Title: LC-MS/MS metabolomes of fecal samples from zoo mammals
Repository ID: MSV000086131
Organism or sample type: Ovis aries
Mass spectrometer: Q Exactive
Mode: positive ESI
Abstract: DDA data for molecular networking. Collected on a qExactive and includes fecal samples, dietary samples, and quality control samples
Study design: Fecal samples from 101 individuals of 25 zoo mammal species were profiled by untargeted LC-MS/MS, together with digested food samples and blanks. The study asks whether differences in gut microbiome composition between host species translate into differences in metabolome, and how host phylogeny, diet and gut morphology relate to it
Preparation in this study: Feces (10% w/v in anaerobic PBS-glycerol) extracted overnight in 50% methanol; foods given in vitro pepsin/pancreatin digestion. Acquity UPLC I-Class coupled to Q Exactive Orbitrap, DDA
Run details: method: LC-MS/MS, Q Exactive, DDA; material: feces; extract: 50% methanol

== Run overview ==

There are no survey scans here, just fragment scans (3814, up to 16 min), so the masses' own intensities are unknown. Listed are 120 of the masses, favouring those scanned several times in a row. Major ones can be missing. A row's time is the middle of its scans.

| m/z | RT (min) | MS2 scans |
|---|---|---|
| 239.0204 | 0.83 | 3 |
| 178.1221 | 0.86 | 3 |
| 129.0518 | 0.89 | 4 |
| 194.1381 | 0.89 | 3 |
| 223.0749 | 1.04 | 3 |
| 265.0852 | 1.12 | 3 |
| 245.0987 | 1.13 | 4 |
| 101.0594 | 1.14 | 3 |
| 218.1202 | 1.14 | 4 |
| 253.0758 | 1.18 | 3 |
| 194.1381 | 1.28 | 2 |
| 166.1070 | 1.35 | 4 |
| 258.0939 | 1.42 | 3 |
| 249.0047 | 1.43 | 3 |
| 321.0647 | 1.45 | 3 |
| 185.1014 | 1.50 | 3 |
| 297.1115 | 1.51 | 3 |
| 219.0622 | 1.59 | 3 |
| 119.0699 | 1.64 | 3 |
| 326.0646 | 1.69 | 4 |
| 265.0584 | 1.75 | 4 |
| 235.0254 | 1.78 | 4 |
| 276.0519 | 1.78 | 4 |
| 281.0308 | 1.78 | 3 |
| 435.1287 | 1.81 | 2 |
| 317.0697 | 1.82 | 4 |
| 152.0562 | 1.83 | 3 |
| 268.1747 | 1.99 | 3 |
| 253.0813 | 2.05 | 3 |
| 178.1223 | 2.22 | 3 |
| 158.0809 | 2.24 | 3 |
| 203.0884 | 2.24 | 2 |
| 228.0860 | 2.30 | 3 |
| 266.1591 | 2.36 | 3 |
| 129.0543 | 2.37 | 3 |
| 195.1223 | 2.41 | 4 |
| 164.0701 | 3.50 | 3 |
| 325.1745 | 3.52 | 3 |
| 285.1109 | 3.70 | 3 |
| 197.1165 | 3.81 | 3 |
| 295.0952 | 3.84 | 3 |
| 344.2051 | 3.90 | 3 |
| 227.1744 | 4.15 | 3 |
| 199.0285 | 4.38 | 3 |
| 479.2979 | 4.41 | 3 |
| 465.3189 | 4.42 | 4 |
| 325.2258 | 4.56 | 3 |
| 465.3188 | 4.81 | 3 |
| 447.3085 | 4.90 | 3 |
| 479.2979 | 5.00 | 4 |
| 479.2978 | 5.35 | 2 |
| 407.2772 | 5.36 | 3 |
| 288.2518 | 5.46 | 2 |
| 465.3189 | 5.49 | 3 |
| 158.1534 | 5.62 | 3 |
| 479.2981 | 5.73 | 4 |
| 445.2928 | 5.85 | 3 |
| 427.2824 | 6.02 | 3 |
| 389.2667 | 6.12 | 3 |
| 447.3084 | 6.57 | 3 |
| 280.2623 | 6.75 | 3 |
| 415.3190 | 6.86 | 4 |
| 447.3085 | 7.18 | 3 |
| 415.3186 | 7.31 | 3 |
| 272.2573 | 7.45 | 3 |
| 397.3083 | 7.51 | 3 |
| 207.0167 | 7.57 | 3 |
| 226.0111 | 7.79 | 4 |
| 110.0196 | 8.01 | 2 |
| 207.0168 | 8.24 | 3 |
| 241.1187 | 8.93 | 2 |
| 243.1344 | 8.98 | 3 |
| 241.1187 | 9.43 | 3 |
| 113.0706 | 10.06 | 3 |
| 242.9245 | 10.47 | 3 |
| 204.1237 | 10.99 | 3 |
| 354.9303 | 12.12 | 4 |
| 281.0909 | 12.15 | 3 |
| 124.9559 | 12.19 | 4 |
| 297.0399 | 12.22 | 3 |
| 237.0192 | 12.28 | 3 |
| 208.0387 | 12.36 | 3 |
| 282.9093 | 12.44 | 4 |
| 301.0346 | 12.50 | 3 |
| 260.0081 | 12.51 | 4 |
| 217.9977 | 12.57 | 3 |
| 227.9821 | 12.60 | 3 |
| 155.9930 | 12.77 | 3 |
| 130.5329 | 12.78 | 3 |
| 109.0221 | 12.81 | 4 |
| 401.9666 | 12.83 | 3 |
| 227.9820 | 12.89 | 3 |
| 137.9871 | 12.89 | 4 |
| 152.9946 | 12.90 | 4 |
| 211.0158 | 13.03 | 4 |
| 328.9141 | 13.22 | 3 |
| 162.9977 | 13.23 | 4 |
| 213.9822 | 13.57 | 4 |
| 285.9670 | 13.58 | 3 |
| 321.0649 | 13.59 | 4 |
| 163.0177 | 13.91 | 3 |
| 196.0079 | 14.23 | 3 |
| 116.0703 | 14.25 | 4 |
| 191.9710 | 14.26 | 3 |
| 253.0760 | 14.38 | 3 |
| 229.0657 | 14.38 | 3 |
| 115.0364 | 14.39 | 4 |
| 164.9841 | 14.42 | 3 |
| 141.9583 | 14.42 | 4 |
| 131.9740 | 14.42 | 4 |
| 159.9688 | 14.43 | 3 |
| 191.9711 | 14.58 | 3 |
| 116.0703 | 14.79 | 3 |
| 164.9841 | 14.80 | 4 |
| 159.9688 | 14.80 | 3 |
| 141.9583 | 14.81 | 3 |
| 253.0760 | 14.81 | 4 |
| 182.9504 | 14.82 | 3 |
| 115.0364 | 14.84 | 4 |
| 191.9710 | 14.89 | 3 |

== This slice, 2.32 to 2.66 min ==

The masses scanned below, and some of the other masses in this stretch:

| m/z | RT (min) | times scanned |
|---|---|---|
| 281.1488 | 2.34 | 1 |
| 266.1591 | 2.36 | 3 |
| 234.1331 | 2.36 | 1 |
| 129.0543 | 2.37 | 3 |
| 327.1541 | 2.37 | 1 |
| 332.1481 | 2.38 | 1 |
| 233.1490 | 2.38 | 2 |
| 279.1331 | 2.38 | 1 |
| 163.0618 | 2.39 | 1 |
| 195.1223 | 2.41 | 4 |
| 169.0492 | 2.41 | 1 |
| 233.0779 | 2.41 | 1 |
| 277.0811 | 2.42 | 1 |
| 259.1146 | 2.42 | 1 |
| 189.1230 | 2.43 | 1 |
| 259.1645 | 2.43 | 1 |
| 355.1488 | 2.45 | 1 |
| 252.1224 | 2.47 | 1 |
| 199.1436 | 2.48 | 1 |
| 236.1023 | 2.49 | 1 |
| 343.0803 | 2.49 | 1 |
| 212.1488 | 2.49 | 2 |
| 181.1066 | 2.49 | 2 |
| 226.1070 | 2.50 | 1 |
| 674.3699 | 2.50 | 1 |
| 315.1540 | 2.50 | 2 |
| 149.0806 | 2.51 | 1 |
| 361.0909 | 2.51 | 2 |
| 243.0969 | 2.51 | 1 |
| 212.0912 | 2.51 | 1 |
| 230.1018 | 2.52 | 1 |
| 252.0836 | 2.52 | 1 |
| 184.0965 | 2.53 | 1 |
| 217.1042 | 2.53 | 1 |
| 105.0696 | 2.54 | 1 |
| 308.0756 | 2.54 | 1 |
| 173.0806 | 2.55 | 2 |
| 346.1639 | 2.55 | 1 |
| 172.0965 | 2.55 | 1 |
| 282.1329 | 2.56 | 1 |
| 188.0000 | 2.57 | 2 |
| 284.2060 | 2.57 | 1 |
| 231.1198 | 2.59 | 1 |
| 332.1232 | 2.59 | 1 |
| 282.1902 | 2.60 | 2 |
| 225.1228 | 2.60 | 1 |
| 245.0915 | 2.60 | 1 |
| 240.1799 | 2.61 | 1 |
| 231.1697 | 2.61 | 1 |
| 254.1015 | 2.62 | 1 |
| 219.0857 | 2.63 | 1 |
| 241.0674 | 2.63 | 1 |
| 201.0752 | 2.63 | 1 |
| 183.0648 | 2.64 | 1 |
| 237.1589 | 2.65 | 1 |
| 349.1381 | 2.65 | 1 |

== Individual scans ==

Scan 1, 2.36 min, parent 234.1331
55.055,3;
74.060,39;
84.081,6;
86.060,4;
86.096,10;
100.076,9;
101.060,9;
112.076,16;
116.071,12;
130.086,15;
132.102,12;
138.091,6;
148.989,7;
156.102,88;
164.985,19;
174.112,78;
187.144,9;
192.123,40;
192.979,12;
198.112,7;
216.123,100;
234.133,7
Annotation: C10H20NO5+; most likely C10H19NO5 as [M+H]+. No structure assigned.
Assigned peaks:
234.133: C10H20NO5+ precursor
216.123: C10H18NO4+ loss of H2O
198.112: C10H16NO3+ loss of 2 H2O
192.123: C8H18NO4+ loss of C2H2O
174.112: C8H16NO3+ loss of C2H4O2
156.102: C8H14NO2+ loss of C2H6O3
138.091: C8H12NO+
132.102: C6H14NO2+ loss of C4H6O3
130.086: C6H12NO2+ loss of C4H8O3
116.071: C5H10NO2+ loss of C5H10O3
112.076: C6H10NO+ loss of C4H10O4
101.060: C5H9O2+ loss of C5H11NO3
100.076: C5H10NO+ loss of C5H10O4
86.096: C5H12N+ loss of C5H8O5
86.060: C4H8NO+ loss of C6H12O4
84.081: C5H10N+ loss of C5H10O5
74.060: C3H8NO+ loss of C7H12O4

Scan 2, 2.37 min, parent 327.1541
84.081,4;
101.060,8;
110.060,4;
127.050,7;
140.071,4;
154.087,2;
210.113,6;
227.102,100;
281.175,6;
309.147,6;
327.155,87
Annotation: Ion formula C15H23N2O6+; adduct and structure open.
Assigned peaks:
327.155: C15H23N2O6+ precursor
227.102: C10H15N2O4+ loss of C5H8O2
210.113: C11H16NO3+ loss of C4H7NO3
140.071: C7H10NO2+ loss of C8H13NO4
127.050: C5H7N2O2+
110.060: C6H8NO+
101.060: C5H9O2+
84.081: C5H10N+

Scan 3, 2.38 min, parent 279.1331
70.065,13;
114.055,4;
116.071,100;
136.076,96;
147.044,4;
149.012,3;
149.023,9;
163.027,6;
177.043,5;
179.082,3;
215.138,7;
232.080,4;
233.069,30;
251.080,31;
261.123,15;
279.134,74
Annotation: Likely tyrosyl-proline, NC(Cc1ccc(O)cc1)C(=O)N1CCCC1C(=O)O or a close isomer (C14H18N2O4, [M+H]+).
Assigned peaks:
279.134: C14H19N2O4+ precursor
261.123: C14H17N2O3+ loss of H2O
149.023: C8H5O3+ loss of C6H14N2O
136.076: C8H10NO+ loss of C6H9NO3
116.071: C5H10NO2+ loss of C9H9NO2
114.055: C5H8NO2+ loss of C9H11NO2
70.065: C4H8N+

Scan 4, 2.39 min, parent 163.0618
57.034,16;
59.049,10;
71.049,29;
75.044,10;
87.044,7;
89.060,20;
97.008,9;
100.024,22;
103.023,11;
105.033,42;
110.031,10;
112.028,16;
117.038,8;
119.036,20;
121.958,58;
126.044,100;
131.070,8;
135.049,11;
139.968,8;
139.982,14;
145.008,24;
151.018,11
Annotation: Low-mass fragments fit 131.070 C6H11O3+, 89.060 C4H9O2+, 87.044 C4H7O2+, 75.044 C3H7O2+, 71.049 C4H7O+, 59.049 C3H7O+, 57.034 C3H5O+.

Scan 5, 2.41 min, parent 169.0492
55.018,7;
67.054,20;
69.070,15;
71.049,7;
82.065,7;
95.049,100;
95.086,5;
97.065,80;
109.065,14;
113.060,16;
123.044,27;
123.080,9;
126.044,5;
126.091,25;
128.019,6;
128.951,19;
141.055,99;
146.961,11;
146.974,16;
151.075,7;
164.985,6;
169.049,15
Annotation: Ion formula C8H9O4+; adduct and structure open.
Assigned peaks:
169.049: C8H9O4+ precursor
141.055: C7H9O3+ loss of CO
123.044: C7H7O2+ loss of CH2O2
113.060: C6H9O2+ loss of C2O2
97.065: C6H9O+ loss of C2O3
95.049: C6H7O+ loss of C2H2O3
71.049: C4H7O+ loss of C4H2O3
69.070: C5H9+ loss of C3O4
67.054: C5H7+ loss of C3H2O4
55.018: C3H3O+ loss of C5H6O3

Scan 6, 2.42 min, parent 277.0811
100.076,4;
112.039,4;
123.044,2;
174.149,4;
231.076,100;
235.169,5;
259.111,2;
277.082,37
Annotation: Best ion formula, uncertain: C13H13N2O5+.
Assigned peaks:
277.082: C13H13N2O5+ precursor
231.076: C12H11N2O3+ loss of CH2O2

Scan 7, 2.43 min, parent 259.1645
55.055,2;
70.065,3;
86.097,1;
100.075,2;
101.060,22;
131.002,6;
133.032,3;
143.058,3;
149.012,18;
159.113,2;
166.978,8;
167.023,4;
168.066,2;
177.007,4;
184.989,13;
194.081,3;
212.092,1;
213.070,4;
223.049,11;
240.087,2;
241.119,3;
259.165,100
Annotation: Low-mass fragments fit 159.113 C7H15N2O2+, 101.060 C5H9O2+, 100.075 C5H10NO+, 86.097 C5H12N+, 70.065 C4H8N+, 55.055 C4H7+.

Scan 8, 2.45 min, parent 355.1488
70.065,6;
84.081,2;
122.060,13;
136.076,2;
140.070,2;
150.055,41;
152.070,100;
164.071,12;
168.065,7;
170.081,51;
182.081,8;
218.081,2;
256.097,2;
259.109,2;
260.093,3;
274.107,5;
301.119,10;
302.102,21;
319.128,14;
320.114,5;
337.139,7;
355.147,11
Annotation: C16H23N2O7+; most likely C16H22N2O7 as [M+H]+. No structure assigned.
Assigned peaks:
355.147: C16H23N2O7+ precursor
337.139: C16H21N2O6+ loss of H2O
319.128: C16H19N2O5+ loss of 2 H2O
302.102: C16H16NO5+ loss of 2 H2O + NH3
301.119: C16H17N2O4+ loss of 3 H2O
274.107: C15H16NO4+
182.081: C9H12NO3+ loss of C7H11NO4
170.081: C8H12NO3+ loss of C8H11NO4
168.065: C8H10NO3+ loss of C8H13NO4
164.071: C9H10NO2+ loss of C7H13NO5
152.070: C8H10NO2+
150.055: C8H8NO2+
122.060: C7H8NO+
70.065: C4H8N+

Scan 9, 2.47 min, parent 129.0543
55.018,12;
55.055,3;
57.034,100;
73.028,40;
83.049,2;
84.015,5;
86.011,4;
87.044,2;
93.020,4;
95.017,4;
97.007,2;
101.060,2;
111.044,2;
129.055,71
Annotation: Ion formula C6H9O3+; adduct and structure open.
Assigned peaks:
129.055: C6H9O3+ precursor
73.028: C3H5O2+ loss of C3H4O
57.034: C3H5O+ loss of C3H4O2
55.018: C3H3O+ loss of C3H6O2

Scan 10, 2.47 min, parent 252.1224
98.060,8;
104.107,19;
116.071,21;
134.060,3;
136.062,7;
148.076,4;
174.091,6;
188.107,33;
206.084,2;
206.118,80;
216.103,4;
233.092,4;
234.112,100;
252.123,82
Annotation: C13H18NO4+; most likely C13H17NO4 as [M+H]+. No structure assigned.
Assigned peaks:
252.123: C13H18NO4+ precursor
234.112: C13H16NO3+ loss of H2O
216.103: C13H14NO2+ loss of 2 H2O
206.118: C12H16NO2+ loss of CH2O2
188.107: C12H14NO+ loss of CH2O2 + H2O
174.091: C11H12NO+ loss of C2H6O3
148.076: C9H10NO+ loss of C4H8O3
116.071: C5H10NO2+ loss of C8H8O2
104.107: C5H14NO+ loss of C8H4O3
98.060: C5H8NO+ loss of C8H10O3

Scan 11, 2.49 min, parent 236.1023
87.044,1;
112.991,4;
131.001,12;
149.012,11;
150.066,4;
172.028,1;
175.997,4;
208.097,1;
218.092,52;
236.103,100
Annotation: Best ion formula, uncertain: C11H14N3O3+. This spectrum alone may not be enough to confirm it.
Assigned peaks:
236.103: C11H14N3O3+ precursor
218.092: C11H12N3O2+ loss of H2O
150.066: C7H8N3O+ loss of C4H6O2

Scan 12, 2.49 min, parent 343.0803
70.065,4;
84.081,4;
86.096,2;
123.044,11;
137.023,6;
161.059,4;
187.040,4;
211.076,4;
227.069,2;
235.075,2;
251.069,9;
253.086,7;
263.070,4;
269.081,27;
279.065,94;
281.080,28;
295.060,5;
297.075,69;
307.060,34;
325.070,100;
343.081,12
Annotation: Ion formula C18H15O7+; adduct and structure open.
Assigned peaks:
343.081: C18H15O7+ precursor
325.070: C18H13O6+ loss of H2O
307.060: C18H11O5+ loss of 2 H2O
297.075: C17H13O5+ loss of CH2O2
295.060: C17H11O5+ loss of CH4O2
281.080: C17H13O4+ loss of CH2O3
279.065: C17H11O4+ loss of CH2O2 + H2O
269.081: C16H13O4+ loss of C2H2O3
263.070: C17H11O3+ loss of CH4O4
253.086: C16H13O3+ loss of C2H2O4
251.069: C16H11O3+ loss of C2H4O4
137.023: C7H5O3+
123.044: C7H7O2+

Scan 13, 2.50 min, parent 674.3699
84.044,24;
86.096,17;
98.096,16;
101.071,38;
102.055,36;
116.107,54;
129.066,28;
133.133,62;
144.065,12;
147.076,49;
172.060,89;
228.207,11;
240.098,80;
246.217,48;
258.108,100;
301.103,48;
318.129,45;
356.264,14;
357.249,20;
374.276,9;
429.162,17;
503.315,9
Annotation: Low-mass fragments fit 147.076 C5H11N2O3+, 144.065 C6H10NO3+, 133.133 C6H17N2O+, 129.066 C5H9N2O2+, 116.107 C6H14NO+, 102.055 C4H8NO2+, 101.071 C4H9N2O+, 98.096 C6H12N+, 86.096 C5H12N+, 84.044 C4H6NO+.

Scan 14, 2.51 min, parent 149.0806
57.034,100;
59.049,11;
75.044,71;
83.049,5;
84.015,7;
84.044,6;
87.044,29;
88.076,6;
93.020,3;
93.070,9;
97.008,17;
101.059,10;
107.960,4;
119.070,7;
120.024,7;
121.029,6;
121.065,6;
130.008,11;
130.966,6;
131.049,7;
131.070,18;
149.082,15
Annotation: Ion formula C6H13O4+; adduct and structure open.
Assigned peaks:
149.082: C6H13O4+ precursor
131.070: C6H11O3+ loss of H2O
119.070: C5H11O3+ loss of CH2O
101.059: C5H9O2+ loss of CH4O2
87.044: C4H7O2+ loss of C2H6O2
83.049: C5H7O+
75.044: C3H7O2+ loss of C3H6O2
59.049: C3H7O+ loss of C3H6O3
57.034: C3H5O+ loss of C3H8O3

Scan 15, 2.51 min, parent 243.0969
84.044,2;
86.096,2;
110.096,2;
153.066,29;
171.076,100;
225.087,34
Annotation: Ion formula C10H15N2O5+; adduct and structure open.
Assigned peaks:
225.087: C10H13N2O4+ loss of H2O
171.076: C7H11N2O3+ loss of C3H4O2
153.066: C7H9N2O2+ loss of C3H6O3

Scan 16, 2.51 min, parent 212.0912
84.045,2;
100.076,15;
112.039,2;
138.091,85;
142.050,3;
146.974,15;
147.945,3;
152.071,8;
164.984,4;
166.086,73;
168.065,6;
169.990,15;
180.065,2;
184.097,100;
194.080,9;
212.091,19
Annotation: Ion formula C10H14NO4+; adduct and structure open.
Assigned peaks:
212.091: C10H14NO4+ precursor
194.080: C10H12NO3+ loss of H2O
184.097: C9H14NO3+ loss of CO
168.065: C8H10NO3+ loss of C2H4O
166.086: C9H12NO2+ loss of CH2O2
152.071: C8H10NO2+ loss of C2H4O2
138.091: C8H12NO+ loss of C2H2O3
100.076: C5H10NO+ loss of C5H4O3

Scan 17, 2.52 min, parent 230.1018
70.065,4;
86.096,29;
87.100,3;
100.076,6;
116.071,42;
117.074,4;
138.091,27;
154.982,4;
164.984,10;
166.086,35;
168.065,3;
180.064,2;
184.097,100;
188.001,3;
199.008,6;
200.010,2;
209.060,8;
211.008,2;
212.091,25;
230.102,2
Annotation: C10H16NO5+; most likely C10H15NO5 as [M+H]+. No structure assigned.
Assigned peaks:
230.102: C10H16NO5+ precursor
212.091: C10H14NO4+ loss of H2O
184.097: C9H14NO3+ loss of CH2O2
166.086: C9H12NO2+ loss of CH2O2 + H2O
138.091: C8H12NO+ loss of C2H4O4
116.071: C5H10NO2+ loss of C5H6O3
100.076: C5H10NO+ loss of C5H6O4
86.096: C5H12N+ loss of C5H4O5

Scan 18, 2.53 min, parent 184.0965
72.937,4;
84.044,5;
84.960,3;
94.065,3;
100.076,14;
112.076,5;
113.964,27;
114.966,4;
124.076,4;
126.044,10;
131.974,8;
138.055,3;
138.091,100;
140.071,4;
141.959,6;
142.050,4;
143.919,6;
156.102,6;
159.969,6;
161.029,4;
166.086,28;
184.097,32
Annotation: Ion formula C9H14NO3+; adduct and structure open.
Assigned peaks:
184.097: C9H14NO3+ precursor
166.086: C9H12NO2+ loss of H2O
156.102: C8H14NO2+ loss of CO
138.091: C8H12NO+ loss of CH2O2
124.076: C7H10NO+ loss of C2H4O2
112.076: C6H10NO+ loss of C3H4O2
100.076: C5H10NO+ loss of C4H4O2
84.044: C4H6NO+ loss of C5H8O2

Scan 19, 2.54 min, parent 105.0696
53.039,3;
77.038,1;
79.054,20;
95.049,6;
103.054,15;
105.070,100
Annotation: Ion formula C8H9+; adduct and structure open.
Assigned peaks:
105.070: C8H9+ precursor
79.054: C6H7+ loss of C2H2
53.039: C4H5+ loss of C4H4

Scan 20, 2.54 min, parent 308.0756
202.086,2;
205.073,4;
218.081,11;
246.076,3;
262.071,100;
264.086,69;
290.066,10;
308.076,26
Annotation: C14H14NO7+; most likely C14H13NO7 as [M+H]+. No structure assigned.
Ranked candidates for C14H13NO7 [M+H]+:
CCC1(O)C(=O)OCc2c1cc1n(c2=O)CC(C(=O)O)=C1O 10%
none of these 90%
Assigned peaks:
308.076: C14H14NO7+ precursor
290.066: C14H12NO6+ loss of H2O
264.086: C13H14NO5+ loss of CO2
262.071: C13H12NO5+ loss of CH2O2
218.081: C12H12NO3+ loss of C2H2O4

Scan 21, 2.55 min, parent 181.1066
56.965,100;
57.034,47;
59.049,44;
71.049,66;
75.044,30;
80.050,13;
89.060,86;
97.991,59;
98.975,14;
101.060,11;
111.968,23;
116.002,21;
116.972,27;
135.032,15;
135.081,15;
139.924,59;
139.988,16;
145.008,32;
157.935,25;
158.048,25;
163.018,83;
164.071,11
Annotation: C7H17O5+; most likely C7H16O5 as [M+H]+. No structure assigned. Much of the strong signal is not assigned to this ion.

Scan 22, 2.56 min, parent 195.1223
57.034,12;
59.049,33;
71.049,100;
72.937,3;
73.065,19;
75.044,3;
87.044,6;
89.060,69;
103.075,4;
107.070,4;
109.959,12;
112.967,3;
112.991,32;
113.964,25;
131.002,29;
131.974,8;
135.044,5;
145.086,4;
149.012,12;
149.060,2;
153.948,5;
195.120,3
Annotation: C8H19O5+; most likely C8H18O5 as [M+H]+. No structure assigned.
Ranked candidates for C8H18O5 [M+H]+:
3-(2,3-dimethoxypropoxy)propane-1,2-diol, COCC(COCC(O)CO)OC 14%
3-(3-hydroxy-2-methoxypropoxy)-2-methoxypropan-1-ol, COC(CO)COCC(CO)OC 5%
1-(2-hydroxy-3-methoxypropoxy)-3-methoxypropan-2-ol, COCC(O)COCC(O)COC 4%
2-(1-hydroxy-3-methoxypropan-2-yl)oxy-3-methoxypropan-1-ol, COCC(CO)OC(CO)COC 3%
3-(1,3-dimethoxypropan-2-yloxy)propane-1,2-diol, COCC(COC)OCC(O)CO 3%
none of these 71%
Assigned peaks:
145.086: C7H13O3+
107.070: C4H11O3+ loss of C4H8O2
103.075: C5H11O2+ loss of C3H8O3
89.060: C4H9O2+ loss of C4H10O3
87.044: C4H7O2+
73.065: C4H9O+ loss of C4H10O4
71.049: C4H7O+
59.049: C3H7O+ loss of C5H12O4
57.034: C3H5O+

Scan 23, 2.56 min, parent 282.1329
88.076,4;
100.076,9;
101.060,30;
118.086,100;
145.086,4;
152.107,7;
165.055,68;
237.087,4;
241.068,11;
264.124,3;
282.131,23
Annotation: Best ion formula, uncertain: C14H20NO5+.
Assigned peaks:
282.131: C14H20NO5+ precursor
165.055: C9H9O3+ loss of C5H11NO2
152.107: C9H14NO+ loss of C5H6O4
118.086: C5H12NO2+ loss of C9H8O3
101.060: C5H9O2+ loss of C9H11NO3
100.076: C5H10NO+ loss of C9H10O4
88.076: C4H10NO+ loss of C10H10O4

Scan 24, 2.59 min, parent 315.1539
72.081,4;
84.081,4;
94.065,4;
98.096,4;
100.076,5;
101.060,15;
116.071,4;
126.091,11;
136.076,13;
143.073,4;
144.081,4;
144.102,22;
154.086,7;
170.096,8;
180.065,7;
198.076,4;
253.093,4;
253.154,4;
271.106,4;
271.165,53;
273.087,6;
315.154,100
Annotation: Best ion formula, uncertain: C14H23N2O6+.
Assigned peaks:
315.154: C14H23N2O6+ precursor
271.165: C13H23N2O4+ loss of CO2
253.154: C13H21N2O3+ loss of CH2O3
198.076: C9H12NO4+ loss of C5H11NO2
180.065: C9H10NO3+ loss of C5H13NO3
170.096: C12H12N+
154.086: C8H12NO2+ loss of C6H11NO4
144.102: C7H14NO2+ loss of C7H9NO4
144.081: C10H10N+
136.076: C8H10NO+ loss of C6H13NO5
126.091: C7H12NO+ loss of C7H11NO5
116.071: C5H10NO2+ loss of C9H13NO4
101.060: C5H9O2+
100.076: C5H10NO+
98.096: C6H12N+
94.065: C6H8N+
84.081: C5H10N+
72.081: C4H10N+

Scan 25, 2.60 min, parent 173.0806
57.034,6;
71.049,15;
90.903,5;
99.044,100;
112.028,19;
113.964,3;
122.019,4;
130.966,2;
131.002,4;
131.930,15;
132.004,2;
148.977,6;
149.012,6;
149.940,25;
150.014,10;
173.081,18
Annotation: Best ion formula, uncertain: C8H13O4+. This spectrum alone may not be enough to confirm it.
Ranked candidates for C8H14O5 [M+H-H2O]+:
2,3-dihydroxypropyl 5-oxopentanoate, O=CCCCC(=O)OCC(O)CO 14%
none of these 86%
Assigned peaks:
173.081: C8H13O4+ precursor
99.044: C5H7O2+ loss of C3H6O2
71.049: C4H7O+ loss of C4H6O3
57.034: C3H5O+ loss of C5H8O3

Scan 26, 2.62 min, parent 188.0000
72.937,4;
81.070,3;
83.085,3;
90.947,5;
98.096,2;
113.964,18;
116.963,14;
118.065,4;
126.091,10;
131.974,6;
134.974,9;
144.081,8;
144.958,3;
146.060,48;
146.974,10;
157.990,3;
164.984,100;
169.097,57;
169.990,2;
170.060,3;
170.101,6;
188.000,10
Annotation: Reads as inorganic or metal-containing ion.

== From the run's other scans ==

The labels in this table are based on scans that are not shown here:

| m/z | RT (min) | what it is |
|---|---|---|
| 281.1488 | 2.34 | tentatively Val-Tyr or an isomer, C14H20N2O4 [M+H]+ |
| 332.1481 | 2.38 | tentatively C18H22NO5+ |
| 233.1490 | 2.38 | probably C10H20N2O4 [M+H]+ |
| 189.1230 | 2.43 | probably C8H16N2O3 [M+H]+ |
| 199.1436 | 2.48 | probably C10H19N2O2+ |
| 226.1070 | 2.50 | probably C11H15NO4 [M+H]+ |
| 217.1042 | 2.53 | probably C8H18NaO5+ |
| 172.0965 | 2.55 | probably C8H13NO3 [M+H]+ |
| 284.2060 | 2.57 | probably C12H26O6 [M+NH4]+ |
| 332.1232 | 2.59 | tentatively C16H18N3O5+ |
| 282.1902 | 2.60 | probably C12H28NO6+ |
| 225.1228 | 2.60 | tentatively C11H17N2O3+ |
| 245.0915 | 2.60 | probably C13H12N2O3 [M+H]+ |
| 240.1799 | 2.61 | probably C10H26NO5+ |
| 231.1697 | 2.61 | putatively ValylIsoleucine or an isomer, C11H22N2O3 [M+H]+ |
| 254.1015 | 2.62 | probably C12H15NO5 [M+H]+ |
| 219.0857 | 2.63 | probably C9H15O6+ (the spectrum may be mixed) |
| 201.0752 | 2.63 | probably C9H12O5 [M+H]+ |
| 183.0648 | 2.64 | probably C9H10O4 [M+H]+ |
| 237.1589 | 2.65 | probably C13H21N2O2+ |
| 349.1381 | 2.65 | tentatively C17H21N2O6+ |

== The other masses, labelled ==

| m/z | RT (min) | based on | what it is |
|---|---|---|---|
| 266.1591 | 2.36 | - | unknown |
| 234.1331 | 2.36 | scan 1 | probably C10H19NO5 [M+H]+ |
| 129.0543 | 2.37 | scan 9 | C6H9O3+ |
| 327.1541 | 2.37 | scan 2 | C15H23N2O6+ |
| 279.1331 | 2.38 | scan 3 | likely tyrosyl-proline or an isomer, C14H18N2O4 [M+H]+ |
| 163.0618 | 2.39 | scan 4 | unknown |
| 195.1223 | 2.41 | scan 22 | probably C8H18O5 [M+H]+ |
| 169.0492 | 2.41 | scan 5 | C8H9O4+ |
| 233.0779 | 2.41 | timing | probably [M+K]+ of the molecule that gives 195.1223 (C8H18O5) |
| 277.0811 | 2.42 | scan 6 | tentatively C13H13N2O5+ |
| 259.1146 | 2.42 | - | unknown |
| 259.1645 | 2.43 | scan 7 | unknown |
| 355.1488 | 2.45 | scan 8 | probably C16H22N2O7 [M+H]+ |
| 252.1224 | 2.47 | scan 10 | probably C13H17NO4 [M+H]+ |
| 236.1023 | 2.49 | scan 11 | tentatively C11H14N3O3+ |
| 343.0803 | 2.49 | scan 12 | C18H15O7+ |
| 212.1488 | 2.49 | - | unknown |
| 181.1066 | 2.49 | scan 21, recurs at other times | probably C7H16O5 [M+H]+ (the spectrum may be mixed) (perhaps background, or a peak's tail) |
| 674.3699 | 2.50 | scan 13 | unknown |
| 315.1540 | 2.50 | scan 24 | tentatively C14H23N2O6+ |
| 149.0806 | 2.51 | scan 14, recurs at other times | C6H13O4+ (perhaps background, or a peak's tail) |
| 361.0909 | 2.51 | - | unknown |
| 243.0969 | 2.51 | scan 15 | C10H15N2O5+ |
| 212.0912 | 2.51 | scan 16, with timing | probably [M+H-H2O]+ of the molecule that gives 230.1018 (C10H15NO5) |
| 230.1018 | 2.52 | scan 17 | probably C10H15NO5 [M+H]+ |
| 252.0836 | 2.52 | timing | probably [M+Na]+ of the molecule that gives 230.1018 (C10H15NO5) |
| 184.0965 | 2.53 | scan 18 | C9H14NO3+ |
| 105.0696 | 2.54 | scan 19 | C8H9+ |
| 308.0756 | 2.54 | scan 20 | probably C14H13NO7 [M+H]+ |
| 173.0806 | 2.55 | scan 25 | tentatively C8H13O4+ |
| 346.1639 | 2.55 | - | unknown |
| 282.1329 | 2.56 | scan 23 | tentatively C14H20NO5+ |
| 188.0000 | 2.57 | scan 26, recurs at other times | probably an inorganic or metal-containing ion (perhaps background, or a peak's tail) |
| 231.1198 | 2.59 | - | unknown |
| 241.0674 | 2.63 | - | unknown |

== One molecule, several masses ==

- At 2.41 min, 2 masses probably come from one molecule, C8H18O5: 195.1223 [M+H]+ and 233.0779 [M+K]+.
- At 2.52 min, 3 masses probably come from one molecule, C10H15NO5: 230.1018 [M+H]+, 252.0836 [M+Na]+ and 212.0912 [M+H-H2O]+.